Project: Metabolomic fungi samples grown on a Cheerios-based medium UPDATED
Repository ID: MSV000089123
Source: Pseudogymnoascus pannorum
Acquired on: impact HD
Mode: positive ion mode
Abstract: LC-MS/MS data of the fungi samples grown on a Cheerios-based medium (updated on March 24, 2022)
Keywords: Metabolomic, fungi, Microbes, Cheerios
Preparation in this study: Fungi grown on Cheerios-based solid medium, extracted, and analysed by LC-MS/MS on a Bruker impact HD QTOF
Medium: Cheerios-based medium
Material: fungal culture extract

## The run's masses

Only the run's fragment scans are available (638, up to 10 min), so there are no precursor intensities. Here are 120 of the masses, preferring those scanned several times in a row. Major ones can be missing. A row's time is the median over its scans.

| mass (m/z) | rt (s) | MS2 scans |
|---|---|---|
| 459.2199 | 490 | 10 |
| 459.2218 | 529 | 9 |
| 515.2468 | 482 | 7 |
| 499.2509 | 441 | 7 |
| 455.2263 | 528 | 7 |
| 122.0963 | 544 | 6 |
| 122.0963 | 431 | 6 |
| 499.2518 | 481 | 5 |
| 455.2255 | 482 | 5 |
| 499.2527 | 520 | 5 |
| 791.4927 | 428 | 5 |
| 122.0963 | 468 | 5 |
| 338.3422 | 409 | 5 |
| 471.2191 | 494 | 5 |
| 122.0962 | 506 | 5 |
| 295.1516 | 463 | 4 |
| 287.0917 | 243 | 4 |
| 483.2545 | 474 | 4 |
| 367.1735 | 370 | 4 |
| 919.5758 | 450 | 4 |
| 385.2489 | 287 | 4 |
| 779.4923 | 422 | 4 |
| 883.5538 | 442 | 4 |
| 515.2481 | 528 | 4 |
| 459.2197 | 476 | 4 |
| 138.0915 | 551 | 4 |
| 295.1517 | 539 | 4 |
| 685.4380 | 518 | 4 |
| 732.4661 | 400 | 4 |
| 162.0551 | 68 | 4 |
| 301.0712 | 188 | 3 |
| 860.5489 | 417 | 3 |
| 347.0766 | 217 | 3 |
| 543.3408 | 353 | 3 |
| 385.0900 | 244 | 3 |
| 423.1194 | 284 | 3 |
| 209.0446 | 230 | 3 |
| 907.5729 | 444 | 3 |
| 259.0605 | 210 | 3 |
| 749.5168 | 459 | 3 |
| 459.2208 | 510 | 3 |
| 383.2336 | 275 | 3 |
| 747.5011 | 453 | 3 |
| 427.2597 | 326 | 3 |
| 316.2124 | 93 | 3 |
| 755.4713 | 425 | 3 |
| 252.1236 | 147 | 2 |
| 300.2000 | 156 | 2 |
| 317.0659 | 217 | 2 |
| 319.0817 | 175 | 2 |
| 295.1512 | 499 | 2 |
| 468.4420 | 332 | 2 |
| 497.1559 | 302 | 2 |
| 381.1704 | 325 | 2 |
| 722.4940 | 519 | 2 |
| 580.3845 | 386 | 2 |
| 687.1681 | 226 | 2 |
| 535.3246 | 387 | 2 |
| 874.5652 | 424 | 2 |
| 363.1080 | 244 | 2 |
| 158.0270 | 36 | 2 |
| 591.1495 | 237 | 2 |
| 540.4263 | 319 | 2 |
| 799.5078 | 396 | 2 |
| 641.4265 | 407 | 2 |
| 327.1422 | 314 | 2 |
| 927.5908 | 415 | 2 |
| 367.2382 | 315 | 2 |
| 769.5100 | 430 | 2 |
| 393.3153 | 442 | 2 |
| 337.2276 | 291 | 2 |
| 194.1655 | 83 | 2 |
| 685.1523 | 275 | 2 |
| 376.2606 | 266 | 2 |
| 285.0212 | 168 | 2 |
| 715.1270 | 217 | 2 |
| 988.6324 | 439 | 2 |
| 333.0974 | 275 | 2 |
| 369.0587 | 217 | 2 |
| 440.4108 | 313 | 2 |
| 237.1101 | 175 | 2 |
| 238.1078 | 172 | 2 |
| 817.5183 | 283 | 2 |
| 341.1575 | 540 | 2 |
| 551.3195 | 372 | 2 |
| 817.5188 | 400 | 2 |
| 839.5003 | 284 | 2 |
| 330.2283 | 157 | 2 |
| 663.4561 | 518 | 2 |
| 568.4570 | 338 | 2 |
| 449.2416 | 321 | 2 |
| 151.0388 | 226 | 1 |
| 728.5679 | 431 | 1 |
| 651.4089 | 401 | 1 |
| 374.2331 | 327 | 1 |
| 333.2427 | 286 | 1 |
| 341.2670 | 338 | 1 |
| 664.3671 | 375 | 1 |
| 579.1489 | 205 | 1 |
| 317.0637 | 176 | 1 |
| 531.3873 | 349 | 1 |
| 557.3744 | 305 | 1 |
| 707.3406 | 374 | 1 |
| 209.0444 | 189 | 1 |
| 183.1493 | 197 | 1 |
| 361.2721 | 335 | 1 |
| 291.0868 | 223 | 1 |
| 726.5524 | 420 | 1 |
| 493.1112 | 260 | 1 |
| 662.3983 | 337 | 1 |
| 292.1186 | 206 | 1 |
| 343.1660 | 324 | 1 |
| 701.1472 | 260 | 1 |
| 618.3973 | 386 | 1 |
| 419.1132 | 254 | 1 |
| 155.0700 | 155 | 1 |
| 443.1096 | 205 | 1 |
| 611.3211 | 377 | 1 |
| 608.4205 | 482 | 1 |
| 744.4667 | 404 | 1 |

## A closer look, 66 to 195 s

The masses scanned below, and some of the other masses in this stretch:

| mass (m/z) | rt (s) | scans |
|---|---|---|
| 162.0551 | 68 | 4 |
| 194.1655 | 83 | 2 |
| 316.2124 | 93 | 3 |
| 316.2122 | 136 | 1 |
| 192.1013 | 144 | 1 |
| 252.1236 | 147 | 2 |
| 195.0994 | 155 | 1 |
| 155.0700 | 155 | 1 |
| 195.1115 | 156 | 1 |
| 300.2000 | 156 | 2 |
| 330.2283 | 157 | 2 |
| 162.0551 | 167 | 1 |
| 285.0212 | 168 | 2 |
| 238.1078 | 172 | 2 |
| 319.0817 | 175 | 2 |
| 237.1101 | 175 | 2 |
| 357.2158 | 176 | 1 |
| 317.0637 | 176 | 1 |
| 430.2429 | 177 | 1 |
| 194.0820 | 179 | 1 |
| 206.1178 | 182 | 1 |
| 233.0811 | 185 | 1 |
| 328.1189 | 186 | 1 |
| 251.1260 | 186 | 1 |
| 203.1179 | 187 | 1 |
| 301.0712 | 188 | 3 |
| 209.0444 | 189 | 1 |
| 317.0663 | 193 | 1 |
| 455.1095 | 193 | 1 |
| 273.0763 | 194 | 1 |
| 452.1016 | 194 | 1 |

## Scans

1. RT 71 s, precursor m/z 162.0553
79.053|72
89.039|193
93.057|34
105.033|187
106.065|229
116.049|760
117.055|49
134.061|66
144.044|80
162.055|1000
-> C9H8NO2+; most likely C9H7NO2 as [M+H]+. No structure assigned. (p = 0.93).
Assigned peaks:
  89.039 = C7H5+
  105.033 = C7H5O+
  106.065 = C7H8N+
  116.049 = C8H6N+
  134.061 = C8H8NO+
  144.044 = C9H6NO+
  162.055 = C9H8NO2+ precursor

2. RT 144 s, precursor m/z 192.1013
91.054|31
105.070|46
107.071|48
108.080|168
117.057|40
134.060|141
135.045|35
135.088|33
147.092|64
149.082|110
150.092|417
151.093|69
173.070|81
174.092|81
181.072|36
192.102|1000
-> The ion is C11H14NO2+. (p = 1.00). Class: Pyridines and derivatives.
Assigned peaks:
  91.054 = C7H7+
  105.070 = C8H9+
  108.080 = C7H10N+
  134.060 = C8H8NO+
  135.045 = C8H7O2+
  150.092 = C9H12NO+
  174.092 = C11H12NO+
  192.102 = C11H14NO2+ precursor

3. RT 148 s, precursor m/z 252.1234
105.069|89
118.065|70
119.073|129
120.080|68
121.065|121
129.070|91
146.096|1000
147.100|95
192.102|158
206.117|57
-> C13H18NO4+; most likely C13H17NO4 as [M+H]+. No structure assigned. (p = 1.00). Class: Carboxylic acids and derivatives.
Ranked candidates for C13H17NO4 [M+H]+:
  1-methyl hydrogen 3-phenyl-2(s),2'(s)-iminodipropionate, COC(=O)C(Cc1ccccc1)NC(C)C(=O)O (0.24)
  something else (0.76)
Assigned peaks:
  105.069 = C8H9+
  118.065 = C8H8N+
  119.073 = C8H9N+•
  120.080 = C8H10N+
  121.065 = C8H9O+
  129.070 = C10H9+
  146.096 = C10H12N+
  192.102 = C11H14NO2+
  206.117 = C12H16NO2+

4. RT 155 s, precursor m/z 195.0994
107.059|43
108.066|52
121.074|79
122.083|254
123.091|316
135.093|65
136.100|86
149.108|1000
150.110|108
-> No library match. No formula scored well. Fragments with one fitting formula: 149.108 C9H13N2+, 123.091 C7H11N2+.

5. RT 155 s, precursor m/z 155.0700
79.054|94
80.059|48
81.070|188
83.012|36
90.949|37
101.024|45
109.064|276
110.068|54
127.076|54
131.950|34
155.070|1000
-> C8H11O3+; most likely C8H10O3 as [M+H]+. No structure assigned. (p = 0.97). Class: Pyrans.
Assigned peaks:
  79.054 = C6H7+
  81.070 = C6H9+
  83.012 = C4H3O2+
  101.024 = C4H5O3+
  109.064 = C7H9O+
  127.076 = C7H11O2+
  155.070 = C8H11O3+ precursor

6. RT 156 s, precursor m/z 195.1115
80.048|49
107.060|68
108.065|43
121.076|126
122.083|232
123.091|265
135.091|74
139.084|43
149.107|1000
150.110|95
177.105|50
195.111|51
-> C10H15N2O2+; most likely C10H14N2O2 as [M+H]+. No structure assigned. (p = 0.91).
Assigned peaks:
  107.060 = C6H7N2+
  121.076 = C7H9N2+
  122.083 = C7H10N2+•
  123.091 = C7H11N2+
  135.091 = C8H11N2+
  149.107 = C9H13N2+
  195.111 = C10H15N2O2+ precursor

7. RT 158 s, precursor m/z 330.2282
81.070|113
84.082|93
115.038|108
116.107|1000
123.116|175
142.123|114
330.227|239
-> C17H32NO5+; most likely C17H31NO5 as [M+H]+. No structure assigned. (p = 0.95). Class: Fatty Acyls.
Ranked candidates for C17H31NO5 [M+H]+:
  COCCN1C(C)(C)CC(OC(=O)CCCC(=O)O)CC1(C)C (in silico) (0.09)
  COCCN1C(C)(C)CC(OC(=O)CCC(=O)OC)CC1(C)C (in silico) (0.06)
  something else (0.85)
Assigned peaks:
  81.070 = C6H9+
  115.038 = C5H7O3+
  116.107 = C6H14NO+
  123.116 = C9H15+
  142.123 = C8H16NO+
  330.227 = C17H32NO5+ precursor

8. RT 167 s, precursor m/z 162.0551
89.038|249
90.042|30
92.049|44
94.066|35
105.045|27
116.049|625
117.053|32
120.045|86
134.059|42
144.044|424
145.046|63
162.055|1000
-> C9H8NO2+; most likely C9H7NO2 as [M+H]+. No structure assigned. (p = 1.00). Class: Quinolines and derivatives.
Assigned peaks:
  89.038 = C7H5+
  92.049 = C6H6N+
  116.049 = C8H6N+
  120.045 = C7H6NO+
  144.044 = C9H6NO+
  162.055 = C9H8NO2+ precursor

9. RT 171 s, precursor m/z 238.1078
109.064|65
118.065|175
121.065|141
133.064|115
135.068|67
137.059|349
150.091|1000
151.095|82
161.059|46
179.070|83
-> C12H16NO4+; most likely C12H15NO4 as [M+H]+. No structure assigned. (p = 1.00). Class: Carboxylic acids and derivatives.
Assigned peaks:
  109.064 = C7H9O+
  118.065 = C8H8N+
  121.065 = C8H9O+
  133.064 = C9H9O+
  137.059 = C8H9O2+
  150.091 = C9H12NO+
  161.059 = C10H9O2+
  179.070 = C10H11O3+

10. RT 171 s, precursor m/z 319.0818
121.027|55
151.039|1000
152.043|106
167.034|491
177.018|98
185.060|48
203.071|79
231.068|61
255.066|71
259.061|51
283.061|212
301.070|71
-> C16H15O7+; most likely C16H14O7 as [M+H]+. No structure assigned. (p = 1.00).
Ranked candidates for C16H14O7 [M+H]+:
  Octoketide 4b, Cc1cc(O)cc2c1C(=O)CC(O)(Cc1cc(=O)cc(O)o1)O2 (0.29)
  Cc1cc(O)cc(O)c1C(=O)Cc1cc(O)cc(O)c1C(=O)O (in silico) (0.07)
  something else (0.64)
Assigned peaks:
  151.039 = C8H7O3+
  167.034 = C8H7O4+
  177.018 = C9H5O4+
  185.060 = C12H9O2+
  259.061 = C14H11O5+
  301.070 = C16H13O6+

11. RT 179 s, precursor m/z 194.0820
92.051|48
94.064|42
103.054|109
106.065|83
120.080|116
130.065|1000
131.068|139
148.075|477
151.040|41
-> C10H12NO3+; most likely C10H11NO3 as [M+H]+. No structure assigned. (p = 0.95).
Ranked candidates for C10H11NO3 [M+H]+:
  4-(2-aminophenyl)-4-oxobutanoic acid, Nc1ccccc1C(=O)CCC(=O)O (0.46)
  something else (0.54)
Assigned peaks:
  103.054 = C8H7+
  106.065 = C7H8N+
  120.080 = C8H10N+
  130.065 = C9H8N+
  148.075 = C9H10NO+

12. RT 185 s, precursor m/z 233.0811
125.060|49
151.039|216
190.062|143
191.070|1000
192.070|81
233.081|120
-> C13H13O4+; most likely C13H12O4 as [M+H]+. No structure assigned. (p = 0.99). Class: Benzopyrans.
Ranked candidates for C13H12O4 [M+H]+:
  Aloesone, CC(=O)Cc1cc(=O)c2c(C)cc(O)cc2o1 (0.22)
  2-acetonyl-5-hydroxy-7-methyl chromone, CC(=O)Cc1cc(=O)c2c(O)cc(C)cc2o1 (0.06)
  something else (0.72)
Assigned peaks:
  125.060 = C7H9O2+
  151.039 = C8H7O3+
  190.062 = C11H10O3+•
  191.070 = C11H11O3+
  233.081 = C13H13O4+ precursor

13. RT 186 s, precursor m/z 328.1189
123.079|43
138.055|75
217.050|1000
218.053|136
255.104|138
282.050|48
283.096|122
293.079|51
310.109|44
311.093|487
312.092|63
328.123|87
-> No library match. Ranked ion formulas (unconfirmed): C13H23NNaO5S+, score 0.10. Losses from the precursor: NH3 to 311.093, CH3NO to 283.096. Fragments with one fitting formula: 138.055 C7H8NO2+.

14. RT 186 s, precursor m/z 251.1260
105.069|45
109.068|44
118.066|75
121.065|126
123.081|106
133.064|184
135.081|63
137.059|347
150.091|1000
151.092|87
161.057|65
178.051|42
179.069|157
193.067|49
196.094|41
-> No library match. No formula scored well. Fragments with one fitting formula: 123.081 C8H11O+, 121.065 C8H9O+, 118.066 C8H8N+.

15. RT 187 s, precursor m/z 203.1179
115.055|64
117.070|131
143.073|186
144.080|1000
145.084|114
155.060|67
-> [M+H]+, C12H14N2O, CC(=O)NCCc1c[nH]c2ccccc12, N-Acetyltryptamine [level 2].
Assigned peaks:
  115.055 = C9H7+
  117.070 = C9H9+
  143.073 = C10H9N+•
  144.080 = C10H10N+ (piece *CCc1c[nH]c2ccccc12)
  155.060 = C10H7N2+

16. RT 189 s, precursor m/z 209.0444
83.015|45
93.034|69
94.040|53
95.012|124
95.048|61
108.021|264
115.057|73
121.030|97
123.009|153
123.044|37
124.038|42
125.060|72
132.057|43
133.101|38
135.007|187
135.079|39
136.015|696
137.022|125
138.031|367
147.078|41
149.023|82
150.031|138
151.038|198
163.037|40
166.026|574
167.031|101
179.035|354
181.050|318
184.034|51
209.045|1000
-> The ion is C10H9O5+. (p = 1.00).
Ranked candidates:
  5,6-dimethoxy-1-benzofuran-4,7-dione, COC1=C(OC)C(=O)c2occc2C1=O as [M+H]+ (0.10)
  COC(=O)c1cc(O)cc(OC)c1C(=O)O as [M+H-H2O]+ (in silico) (0.09)
  4,6-dimethoxy-1-benzofuran-2,3-dione, COc1cc(OC)c2c(c1)OC(=O)C2=O as [M+H]+ (0.06)
  something else (0.75)
Assigned peaks:
  93.034 = C6H5O+
  95.012 = C5H3O2+
  95.048 = C6H7O+
  108.021 = C6H4O2+•
  125.060 = C7H9O2+
  136.015 = C7H4O3+•
  138.031 = C7H6O3+•
  149.023 = C8H5O3+
  150.031 = C8H6O3+•
  151.038 = C8H7O3+
  166.026 = C8H6O4+•
  181.050 = C9H9O4+
  209.045 = C10H9O5+ precursor

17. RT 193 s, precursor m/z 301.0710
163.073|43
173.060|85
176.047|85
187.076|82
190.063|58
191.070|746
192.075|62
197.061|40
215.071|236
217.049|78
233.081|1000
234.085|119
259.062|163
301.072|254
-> The ion is C16H13O6+. (p = 1.00).
Assigned peaks:
  173.060 = C11H9O2+
  215.071 = C13H11O3+
  217.049 = C12H9O4+
  301.072 = C16H13O6+ precursor

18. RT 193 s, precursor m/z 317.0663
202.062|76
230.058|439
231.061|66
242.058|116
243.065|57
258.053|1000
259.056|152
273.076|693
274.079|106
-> The ion is C16H13O7+. (p = 1.00).
Assigned peaks:
  230.058 = C13H10O4+•
  242.058 = C14H10O4+•
  243.065 = C14H11O4+
  258.053 = C14H10O5+•
  273.076 = C15H13O5+

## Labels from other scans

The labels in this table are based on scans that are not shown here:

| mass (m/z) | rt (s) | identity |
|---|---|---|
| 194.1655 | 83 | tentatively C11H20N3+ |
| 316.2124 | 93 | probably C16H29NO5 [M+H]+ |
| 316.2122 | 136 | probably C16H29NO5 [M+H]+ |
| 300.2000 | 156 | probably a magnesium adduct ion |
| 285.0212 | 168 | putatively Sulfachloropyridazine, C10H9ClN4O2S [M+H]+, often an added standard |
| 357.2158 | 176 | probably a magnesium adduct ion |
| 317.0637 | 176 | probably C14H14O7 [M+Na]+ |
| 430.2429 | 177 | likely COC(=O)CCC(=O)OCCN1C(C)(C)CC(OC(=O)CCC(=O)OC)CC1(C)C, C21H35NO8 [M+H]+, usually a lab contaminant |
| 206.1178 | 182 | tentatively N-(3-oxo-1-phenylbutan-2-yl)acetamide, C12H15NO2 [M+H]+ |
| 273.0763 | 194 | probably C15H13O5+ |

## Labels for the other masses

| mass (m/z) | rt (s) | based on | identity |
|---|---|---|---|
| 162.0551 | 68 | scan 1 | probably C9H7NO2 [M+H]+ |
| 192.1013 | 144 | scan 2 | C11H14NO2+ |
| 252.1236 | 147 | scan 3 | probably C13H17NO4 [M+H]+ |
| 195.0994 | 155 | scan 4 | unknown |
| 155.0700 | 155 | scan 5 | probably C8H10O3 [M+H]+ |
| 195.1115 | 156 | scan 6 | probably C10H14N2O2 [M+H]+ |
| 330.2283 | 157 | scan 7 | probably C17H31NO5 [M+H]+ |
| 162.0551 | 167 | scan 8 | probably C9H7NO2 [M+H]+ |
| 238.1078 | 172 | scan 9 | probably C12H15NO4 [M+H]+ |
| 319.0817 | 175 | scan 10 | probably C16H14O7 [M+H]+ |
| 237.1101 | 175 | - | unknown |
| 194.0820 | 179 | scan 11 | probably C10H11NO3 [M+H]+ |
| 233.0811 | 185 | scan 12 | probably C13H12O4 [M+H]+ |
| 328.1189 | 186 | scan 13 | unknown |
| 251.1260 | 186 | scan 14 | unknown |
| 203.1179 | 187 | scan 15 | putatively N-Acetyltryptamine, C12H14N2O [M+H]+ |
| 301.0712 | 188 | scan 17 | C16H13O6+ |
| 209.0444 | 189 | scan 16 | C10H9O5+ |
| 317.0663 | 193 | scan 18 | C16H13O7+ |
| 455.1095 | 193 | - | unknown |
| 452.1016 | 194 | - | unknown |